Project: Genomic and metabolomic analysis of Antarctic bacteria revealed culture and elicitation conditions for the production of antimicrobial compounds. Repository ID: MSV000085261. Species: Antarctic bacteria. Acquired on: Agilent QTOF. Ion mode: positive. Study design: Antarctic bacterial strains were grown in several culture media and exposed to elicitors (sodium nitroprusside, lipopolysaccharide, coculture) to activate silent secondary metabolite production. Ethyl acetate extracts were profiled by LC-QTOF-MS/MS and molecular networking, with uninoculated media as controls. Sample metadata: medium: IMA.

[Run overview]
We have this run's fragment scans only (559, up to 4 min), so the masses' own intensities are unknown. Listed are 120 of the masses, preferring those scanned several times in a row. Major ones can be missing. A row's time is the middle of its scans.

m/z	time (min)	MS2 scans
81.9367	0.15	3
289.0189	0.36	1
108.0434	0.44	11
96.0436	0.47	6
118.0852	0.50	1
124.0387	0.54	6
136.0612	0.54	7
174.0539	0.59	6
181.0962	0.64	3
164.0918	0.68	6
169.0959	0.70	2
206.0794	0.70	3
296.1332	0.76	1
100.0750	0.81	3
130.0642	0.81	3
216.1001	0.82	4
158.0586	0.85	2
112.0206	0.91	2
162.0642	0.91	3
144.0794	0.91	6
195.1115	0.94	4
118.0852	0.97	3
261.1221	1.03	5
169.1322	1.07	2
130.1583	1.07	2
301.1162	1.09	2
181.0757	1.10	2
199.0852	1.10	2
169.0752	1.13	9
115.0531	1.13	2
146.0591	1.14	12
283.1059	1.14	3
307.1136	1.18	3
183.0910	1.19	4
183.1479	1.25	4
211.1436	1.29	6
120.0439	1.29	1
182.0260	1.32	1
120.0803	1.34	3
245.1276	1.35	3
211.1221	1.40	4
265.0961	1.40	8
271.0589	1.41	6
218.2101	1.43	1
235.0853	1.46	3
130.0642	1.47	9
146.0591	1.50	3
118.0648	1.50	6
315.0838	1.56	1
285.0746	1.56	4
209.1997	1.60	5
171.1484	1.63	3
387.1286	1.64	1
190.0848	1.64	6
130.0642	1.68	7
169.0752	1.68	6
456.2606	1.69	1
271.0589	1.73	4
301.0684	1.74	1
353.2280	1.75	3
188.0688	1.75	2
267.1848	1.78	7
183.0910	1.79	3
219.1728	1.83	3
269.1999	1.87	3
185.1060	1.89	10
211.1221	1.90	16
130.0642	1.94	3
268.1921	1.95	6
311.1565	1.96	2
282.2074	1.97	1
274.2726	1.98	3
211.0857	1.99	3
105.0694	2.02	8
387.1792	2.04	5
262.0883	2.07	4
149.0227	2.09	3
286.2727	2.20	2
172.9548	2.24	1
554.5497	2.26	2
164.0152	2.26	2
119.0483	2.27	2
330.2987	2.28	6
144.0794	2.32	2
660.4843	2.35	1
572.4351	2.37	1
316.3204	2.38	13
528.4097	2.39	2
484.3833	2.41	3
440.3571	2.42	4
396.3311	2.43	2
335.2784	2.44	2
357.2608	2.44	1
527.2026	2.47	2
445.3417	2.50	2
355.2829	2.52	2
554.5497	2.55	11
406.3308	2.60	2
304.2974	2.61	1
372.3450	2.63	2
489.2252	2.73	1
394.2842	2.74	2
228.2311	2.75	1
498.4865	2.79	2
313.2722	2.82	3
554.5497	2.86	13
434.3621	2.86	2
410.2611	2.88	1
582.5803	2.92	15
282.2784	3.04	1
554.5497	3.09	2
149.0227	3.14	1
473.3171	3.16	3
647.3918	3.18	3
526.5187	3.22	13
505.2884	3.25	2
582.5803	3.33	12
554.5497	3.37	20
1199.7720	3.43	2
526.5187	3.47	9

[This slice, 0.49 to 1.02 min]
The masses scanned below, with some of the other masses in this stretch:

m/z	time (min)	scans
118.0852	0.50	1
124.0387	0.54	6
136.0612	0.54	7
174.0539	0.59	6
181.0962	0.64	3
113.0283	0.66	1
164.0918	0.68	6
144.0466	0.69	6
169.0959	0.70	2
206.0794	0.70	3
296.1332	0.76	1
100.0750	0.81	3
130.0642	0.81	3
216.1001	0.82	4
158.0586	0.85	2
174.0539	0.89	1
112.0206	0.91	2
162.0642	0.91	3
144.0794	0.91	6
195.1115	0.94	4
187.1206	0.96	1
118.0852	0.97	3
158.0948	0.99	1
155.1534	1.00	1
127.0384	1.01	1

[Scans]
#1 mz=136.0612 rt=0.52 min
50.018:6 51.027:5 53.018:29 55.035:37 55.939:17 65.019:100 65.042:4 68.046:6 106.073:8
Best ion formula, uncertain: C5H6N5+. A better scan would help confirm this. Some main peaks are unassigned, so the spectrum may be mixed.

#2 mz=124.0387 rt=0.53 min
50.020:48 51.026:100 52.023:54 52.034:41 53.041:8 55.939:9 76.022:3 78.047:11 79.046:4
The ion is C6H6NO2+. Some main peaks are unassigned, so the spectrum may be mixed.

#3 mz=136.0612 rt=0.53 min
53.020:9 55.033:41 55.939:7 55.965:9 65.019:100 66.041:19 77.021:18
Best ion formula, uncertain: C5H6N5+. A better scan would help confirm this. Some main peaks are unassigned, so the spectrum may be mixed.

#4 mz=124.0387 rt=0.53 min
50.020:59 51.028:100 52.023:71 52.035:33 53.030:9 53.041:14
The ion is C6H6NO2+. Some main peaks are unassigned, so the spectrum may be mixed.

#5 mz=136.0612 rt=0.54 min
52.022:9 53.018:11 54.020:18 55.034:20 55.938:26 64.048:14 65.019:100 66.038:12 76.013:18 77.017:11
Best ion formula, uncertain: C5H6N5+. Some main peaks are unassigned, so the spectrum may be mixed.

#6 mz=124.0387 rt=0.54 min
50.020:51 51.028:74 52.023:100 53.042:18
The ion is C6H6NO2+. Some main peaks are unassigned, so the spectrum may be mixed.

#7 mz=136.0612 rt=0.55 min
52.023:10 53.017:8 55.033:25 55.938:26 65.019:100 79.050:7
Best ion formula, uncertain: C5H6N5+. A better scan would help confirm this. Some main peaks are unassigned, so the spectrum may be mixed.

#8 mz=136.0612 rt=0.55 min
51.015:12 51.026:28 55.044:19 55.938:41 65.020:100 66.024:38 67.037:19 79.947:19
Best ion formula, uncertain: C5H6N5+. Some main peaks are unassigned, so the spectrum may be mixed.

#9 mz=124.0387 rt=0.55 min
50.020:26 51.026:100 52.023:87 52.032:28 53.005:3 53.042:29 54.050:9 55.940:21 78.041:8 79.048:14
The ion is C6H6NO2+. Some main peaks are unassigned, so the spectrum may be mixed.

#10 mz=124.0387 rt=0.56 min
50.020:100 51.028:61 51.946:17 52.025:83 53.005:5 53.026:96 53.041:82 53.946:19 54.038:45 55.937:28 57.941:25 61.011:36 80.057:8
Best ion formula, uncertain: C6H6NO2+. Some main peaks are unassigned, so the spectrum may be mixed.

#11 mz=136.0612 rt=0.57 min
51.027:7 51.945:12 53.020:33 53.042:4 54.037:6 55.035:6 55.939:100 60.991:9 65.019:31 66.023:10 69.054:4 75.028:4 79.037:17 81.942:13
Best ion formula, uncertain: C5H6N5+. A better scan would help confirm this. Some main peaks are unassigned, so the spectrum may be mixed.

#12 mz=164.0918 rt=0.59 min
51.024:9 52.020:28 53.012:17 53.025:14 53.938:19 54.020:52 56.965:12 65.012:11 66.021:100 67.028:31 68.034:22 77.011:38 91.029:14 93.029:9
[M+H]+ of C7H9N5; best candidate, uncertain: 6-dimethylaminopurine, CN(C)c1ncnc2nc[nH]c12.
Annotated peaks:
51.024 C4H3+ (C3H7N5 lost)
53.012 C2HN2+ (C5H9N3 lost)
65.012 C3HN2+ (C4H9N3 lost)
67.028 C3H3N2+ (C4H7N3 lost)
91.029 C5H3N2+ (C2H7N3 lost)
Ranked candidates for C7H9N5 [M+H]+:
6-dimethylaminopurine, CN(C)c1ncnc2nc[nH]c12 (70%)
N,N-dimethylpurin-4-amine, CN(C)C12N=CN=CC1=NC=N2 (4%)
other (26%)

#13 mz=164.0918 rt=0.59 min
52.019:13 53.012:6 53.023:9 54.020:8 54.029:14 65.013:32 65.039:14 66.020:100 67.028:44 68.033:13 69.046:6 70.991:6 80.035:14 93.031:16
Likely 6-dimethylaminopurine, CN(C)c1ncnc2nc[nH]c12 (C7H9N5, [M+H]+).
Annotated peaks:
52.019 C3H2N+ (C4H8N4 lost)
53.012 C2HN2+ (C5H9N3 lost)
65.013 C3HN2+ (C4H9N3 lost)
67.028 C3H3N2+ (C4H7N3 lost)
Ranked candidates for C7H9N5 [M+H]+:
6-dimethylaminopurine, CN(C)c1ncnc2nc[nH]c12 (86%)
other (14%)

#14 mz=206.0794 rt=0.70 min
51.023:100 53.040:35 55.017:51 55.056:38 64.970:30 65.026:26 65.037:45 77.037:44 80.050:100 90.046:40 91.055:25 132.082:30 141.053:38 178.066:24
Likely formula C11H11NO3 ([M+H]+, ion C11H12NO3+). A better scan would help confirm this.
Annotated peaks:
51.023 C4H3+ (C7H9NO3 lost)
53.040 C4H5+ (C7H7NO3 lost)
55.017 C3H3O+ (C8H9NO2 lost)
65.037 C5H5+ (C6H7NO3 lost)
77.037 C6H5+ (C5H7NO3 lost)
80.050 C5H6N+ (C6H6O3 lost)
91.055 C7H7+ (C4H5NO3 lost)
141.053 C7H9O3+ (C4H3N lost)

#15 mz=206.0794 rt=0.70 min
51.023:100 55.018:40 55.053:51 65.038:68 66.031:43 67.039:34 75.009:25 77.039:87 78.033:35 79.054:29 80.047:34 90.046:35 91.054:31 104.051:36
Likely formula C11H11NO3 ([M+H]+, ion C11H12NO3+). A better scan would help confirm this.
Annotated peaks:
51.023 C4H3+ (C7H9NO3 lost)
55.018 C3H3O+ (C8H9NO2 lost)
55.053 C4H7+ (C7H5NO3 lost)
65.038 C5H5+ (C6H7NO3 lost)
75.009 C2H3O3+ (C9H9N lost)
77.039 C6H5+ (C5H7NO3 lost)
78.033 C5H4N+ (C6H8O3 lost)
79.054 C6H7+ (C5H5NO3 lost)
91.054 C7H7+ (C4H5NO3 lost)

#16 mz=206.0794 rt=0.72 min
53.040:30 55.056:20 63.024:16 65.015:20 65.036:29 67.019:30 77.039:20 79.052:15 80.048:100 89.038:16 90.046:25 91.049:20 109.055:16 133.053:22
Likely formula C11H11NO3 ([M+H]+, ion C11H12NO3+). A better scan would help confirm this.
Annotated peaks:
55.056 C4H7+ (C7H5NO3 lost)
63.024 C5H3+ (C6H9NO3 lost)
77.039 C6H5+ (C5H7NO3 lost)
79.052 C6H7+ (C5H5NO3 lost)
80.048 C5H6N+ (C6H6O3 lost)
89.038 C7H5+ (C4H7NO3 lost)

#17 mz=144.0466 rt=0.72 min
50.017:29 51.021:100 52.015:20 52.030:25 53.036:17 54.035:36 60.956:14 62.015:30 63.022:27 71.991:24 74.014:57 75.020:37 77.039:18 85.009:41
Best ion formula, uncertain: C6H10NOS+.
Annotated peaks:
51.021 C4H3+ (C2H7NOS lost)
54.035 C3H4N+ (C3H6OS lost)
63.022 C5H3+
71.991 C2H2NS+ (C4H8O lost)
77.039 C6H5+

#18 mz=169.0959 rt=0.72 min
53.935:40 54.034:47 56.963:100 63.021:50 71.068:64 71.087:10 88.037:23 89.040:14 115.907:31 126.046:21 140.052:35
Best ion formula, uncertain: C8H13N2O2+. A better scan would help confirm this. Some main peaks are unassigned, so the spectrum may be mixed.

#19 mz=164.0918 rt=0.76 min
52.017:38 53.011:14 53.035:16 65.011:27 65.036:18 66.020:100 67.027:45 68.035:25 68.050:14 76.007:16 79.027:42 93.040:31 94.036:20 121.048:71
[M+H]+ of C7H9N5; best candidate, uncertain: 6-dimethylaminopurine, CN(C)c1ncnc2nc[nH]c12. A better scan would help confirm this.
Annotated peaks:
52.017 C3H2N+ (C4H8N4 lost)
67.027 C3H3N2+ (C4H7N3 lost)
68.050 C4H6N+ (C3H4N4 lost)
79.027 C4H3N2+ (C3H7N3 lost)
Ranked candidates for C7H9N5 [M+H]+:
6-dimethylaminopurine, CN(C)c1ncnc2nc[nH]c12 (67%)
N,N-dimethylpurin-9-amine, CN(C)n1cnc2cncnc21 (4%)
other (29%)

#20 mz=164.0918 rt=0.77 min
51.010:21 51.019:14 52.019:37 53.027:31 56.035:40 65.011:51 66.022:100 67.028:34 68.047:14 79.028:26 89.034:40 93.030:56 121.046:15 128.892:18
[M+H]+ of C7H9N5; a weak lead is 6-dimethylaminopurine, CN(C)c1ncnc2nc[nH]c12 or something close to it.
Annotated peaks:
52.019 C3H2N+ (C4H8N4 lost)
79.028 C4H3N2+ (C3H7N3 lost)
Ranked candidates for C7H9N5 [M+H]+:
6-dimethylaminopurine, CN(C)c1ncnc2nc[nH]c12 (47%)
other (53%)

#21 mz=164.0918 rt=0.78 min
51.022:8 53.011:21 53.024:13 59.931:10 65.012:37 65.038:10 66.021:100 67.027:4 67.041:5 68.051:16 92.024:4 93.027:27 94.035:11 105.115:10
[M+H]+ of C7H9N5; best candidate, uncertain: 6-dimethylaminopurine, CN(C)c1ncnc2nc[nH]c12.
Annotated peaks:
51.022 C4H3+ (C3H7N5 lost)
65.012 C3HN2+ (C4H9N3 lost)
Ranked candidates for C7H9N5 [M+H]+:
6-dimethylaminopurine, CN(C)c1ncnc2nc[nH]c12 (54%)
other (46%)

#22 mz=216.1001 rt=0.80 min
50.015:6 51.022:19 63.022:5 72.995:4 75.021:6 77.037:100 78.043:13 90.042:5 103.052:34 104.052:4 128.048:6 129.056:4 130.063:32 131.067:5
Likely formula C13H13NO2 ([M+H]+, ion C13H14NO2+).
Annotated peaks:
51.022 C4H3+ (C9H11NO2 lost)
63.022 C5H3+ (C8H11NO2 lost)
77.037 C6H5+ (C7H9NO2 lost)
103.052 C8H7+ (C5H7NO2 lost)
128.048 C9H6N+ (C4H8O2 lost)
130.063 C9H8N+ (C4H6O2 lost)

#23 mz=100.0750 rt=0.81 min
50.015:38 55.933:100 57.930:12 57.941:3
Best ion formula, uncertain: C5H10NO+. Some main peaks are unassigned, so the spectrum may be mixed.

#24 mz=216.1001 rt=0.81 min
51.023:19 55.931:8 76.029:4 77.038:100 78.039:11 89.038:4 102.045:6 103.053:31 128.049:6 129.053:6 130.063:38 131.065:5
Likely formula C13H13NO2 ([M+H]+, ion C13H14NO2+).
Annotated peaks:
51.023 C4H3+ (C9H11NO2 lost)
77.038 C6H5+ (C7H9NO2 lost)
89.038 C7H5+ (C6H9NO2 lost)
103.053 C8H7+ (C5H7NO2 lost)
128.049 C9H6N+ (C4H8O2 lost)
130.063 C9H8N+ (C4H6O2 lost)
Ranked candidates for C13H13NO2 [M+H]+:
prop-2-enyl 2-(1H-indol-3-yl)acetate, C=CCOC(=O)Cc1c[nH]c2ccccc12 (10%)
other (90%)

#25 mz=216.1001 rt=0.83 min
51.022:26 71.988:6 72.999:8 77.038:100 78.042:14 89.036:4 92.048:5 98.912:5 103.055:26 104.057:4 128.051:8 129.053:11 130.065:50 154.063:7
Likely formula C13H13NO2 ([M+H]+, ion C13H14NO2+).
Annotated peaks:
51.022 C4H3+ (C9H11NO2 lost)
77.038 C6H5+ (C7H9NO2 lost)
92.048 C6H6N+ (C7H8O2 lost)
103.055 C8H7+ (C5H7NO2 lost)
130.065 C9H8N+ (C4H6O2 lost)
154.063 C11H8N+ (C2H6O2 lost)
Ranked candidates for C13H13NO2 [M+H]+:
prop-2-enyl 2-(1H-indol-3-yl)acetate, C=CCOC(=O)Cc1c[nH]c2ccccc12 (10%)
other (90%)

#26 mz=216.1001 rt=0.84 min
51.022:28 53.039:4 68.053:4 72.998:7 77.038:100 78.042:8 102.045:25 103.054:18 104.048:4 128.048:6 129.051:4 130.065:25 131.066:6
Likely formula C13H13NO2 ([M+H]+, ion C13H14NO2+).
Annotated peaks:
51.022 C4H3+ (C9H11NO2 lost)
53.039 C4H5+ (C9H9NO2 lost)
77.038 C6H5+ (C7H9NO2 lost)
103.054 C8H7+ (C5H7NO2 lost)
128.048 C9H6N+ (C4H8O2 lost)
130.065 C9H8N+ (C4H6O2 lost)
Ranked candidates for C13H13NO2 [M+H]+:
prop-2-enyl 2-(1H-indol-3-yl)acetate, C=CCOC(=O)Cc1c[nH]c2ccccc12 (10%)
other (90%)

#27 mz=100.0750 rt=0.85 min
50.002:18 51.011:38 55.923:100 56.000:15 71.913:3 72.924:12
The ion is C5H10NO+. A better scan would help confirm this. Some main peaks are unassigned, so the spectrum may be mixed.

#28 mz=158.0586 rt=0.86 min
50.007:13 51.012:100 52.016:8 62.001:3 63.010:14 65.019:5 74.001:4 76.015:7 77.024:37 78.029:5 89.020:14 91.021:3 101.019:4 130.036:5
Best ion formula, uncertain: C8H9NNaO+. This ion alone may not settle the call. Some main peaks are unassigned, so the spectrum may be mixed.

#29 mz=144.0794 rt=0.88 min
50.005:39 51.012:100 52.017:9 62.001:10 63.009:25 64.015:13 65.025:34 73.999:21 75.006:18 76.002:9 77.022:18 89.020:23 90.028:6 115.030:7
The ion is C10H10N+. A better scan would help confirm this. Some main peaks are unassigned, so the spectrum may be mixed.

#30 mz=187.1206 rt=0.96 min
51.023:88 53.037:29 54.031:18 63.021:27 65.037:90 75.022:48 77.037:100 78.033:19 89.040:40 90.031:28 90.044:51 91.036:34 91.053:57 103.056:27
Best ion formula, uncertain: C12H15N2+.
Annotated peaks:
51.023 C4H3+ (C8H12N2 lost)
53.037 C4H5+ (C8H10N2 lost)
63.021 C5H3+ (C7H12N2 lost)
65.037 C5H5+ (C7H10N2 lost)
77.037 C6H5+ (C6H10N2 lost)
78.033 C5H4N+ (C7H11N lost)
89.040 C7H5+ (C5H10N2 lost)
91.053 C7H7+ (C5H8N2 lost)

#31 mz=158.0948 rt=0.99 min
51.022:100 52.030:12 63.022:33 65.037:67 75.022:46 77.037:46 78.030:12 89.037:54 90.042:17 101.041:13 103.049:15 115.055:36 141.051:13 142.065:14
Candidate ion formulas, none certain: C11H12N+, score 0.84. If right, neutral C11H11N, [M+H]+. Assuming C11H12N+: fragments: 142.065 C10H8N+, 115.055 C9H7+, 89.037 C7H5+, 77.037 C6H5+, 65.037 C5H5+, 63.022 C5H3+, 51.022 C4H3+.

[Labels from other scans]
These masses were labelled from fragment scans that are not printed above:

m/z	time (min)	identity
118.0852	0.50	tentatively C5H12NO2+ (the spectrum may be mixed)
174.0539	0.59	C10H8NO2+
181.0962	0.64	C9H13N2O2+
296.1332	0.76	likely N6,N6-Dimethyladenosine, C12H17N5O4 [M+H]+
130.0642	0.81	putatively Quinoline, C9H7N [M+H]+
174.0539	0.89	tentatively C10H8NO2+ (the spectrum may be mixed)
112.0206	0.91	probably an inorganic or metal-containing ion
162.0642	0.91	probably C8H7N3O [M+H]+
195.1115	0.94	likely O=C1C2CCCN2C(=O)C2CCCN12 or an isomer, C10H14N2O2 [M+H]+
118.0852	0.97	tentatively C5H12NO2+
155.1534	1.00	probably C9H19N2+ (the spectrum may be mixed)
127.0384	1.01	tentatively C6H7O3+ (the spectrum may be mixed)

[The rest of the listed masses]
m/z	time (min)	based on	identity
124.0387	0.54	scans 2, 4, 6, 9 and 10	probably C6H6NO2+ (the spectrum may be mixed)
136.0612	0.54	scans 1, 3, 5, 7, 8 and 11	tentatively C5H6N5+ (the spectrum may be mixed)
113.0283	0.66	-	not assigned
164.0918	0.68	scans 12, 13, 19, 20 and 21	likely 6-dimethylaminopurine, C7H9N5 [M+H]+
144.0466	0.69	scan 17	tentatively C6H10NOS+
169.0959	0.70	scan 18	tentatively C8H13N2O2+ (the spectrum may be mixed)
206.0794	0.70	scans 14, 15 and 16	probably C11H11NO3 [M+H]+
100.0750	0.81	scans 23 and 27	tentatively C5H10NO+ (the spectrum may be mixed)
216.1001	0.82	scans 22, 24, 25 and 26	probably C13H13NO2 [M+H]+
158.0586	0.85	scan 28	tentatively C8H9NNaO+ (the spectrum may be mixed)
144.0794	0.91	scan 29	probably C10H10N+ (the spectrum may be mixed)
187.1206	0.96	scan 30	tentatively C12H15N2+
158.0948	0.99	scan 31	not assigned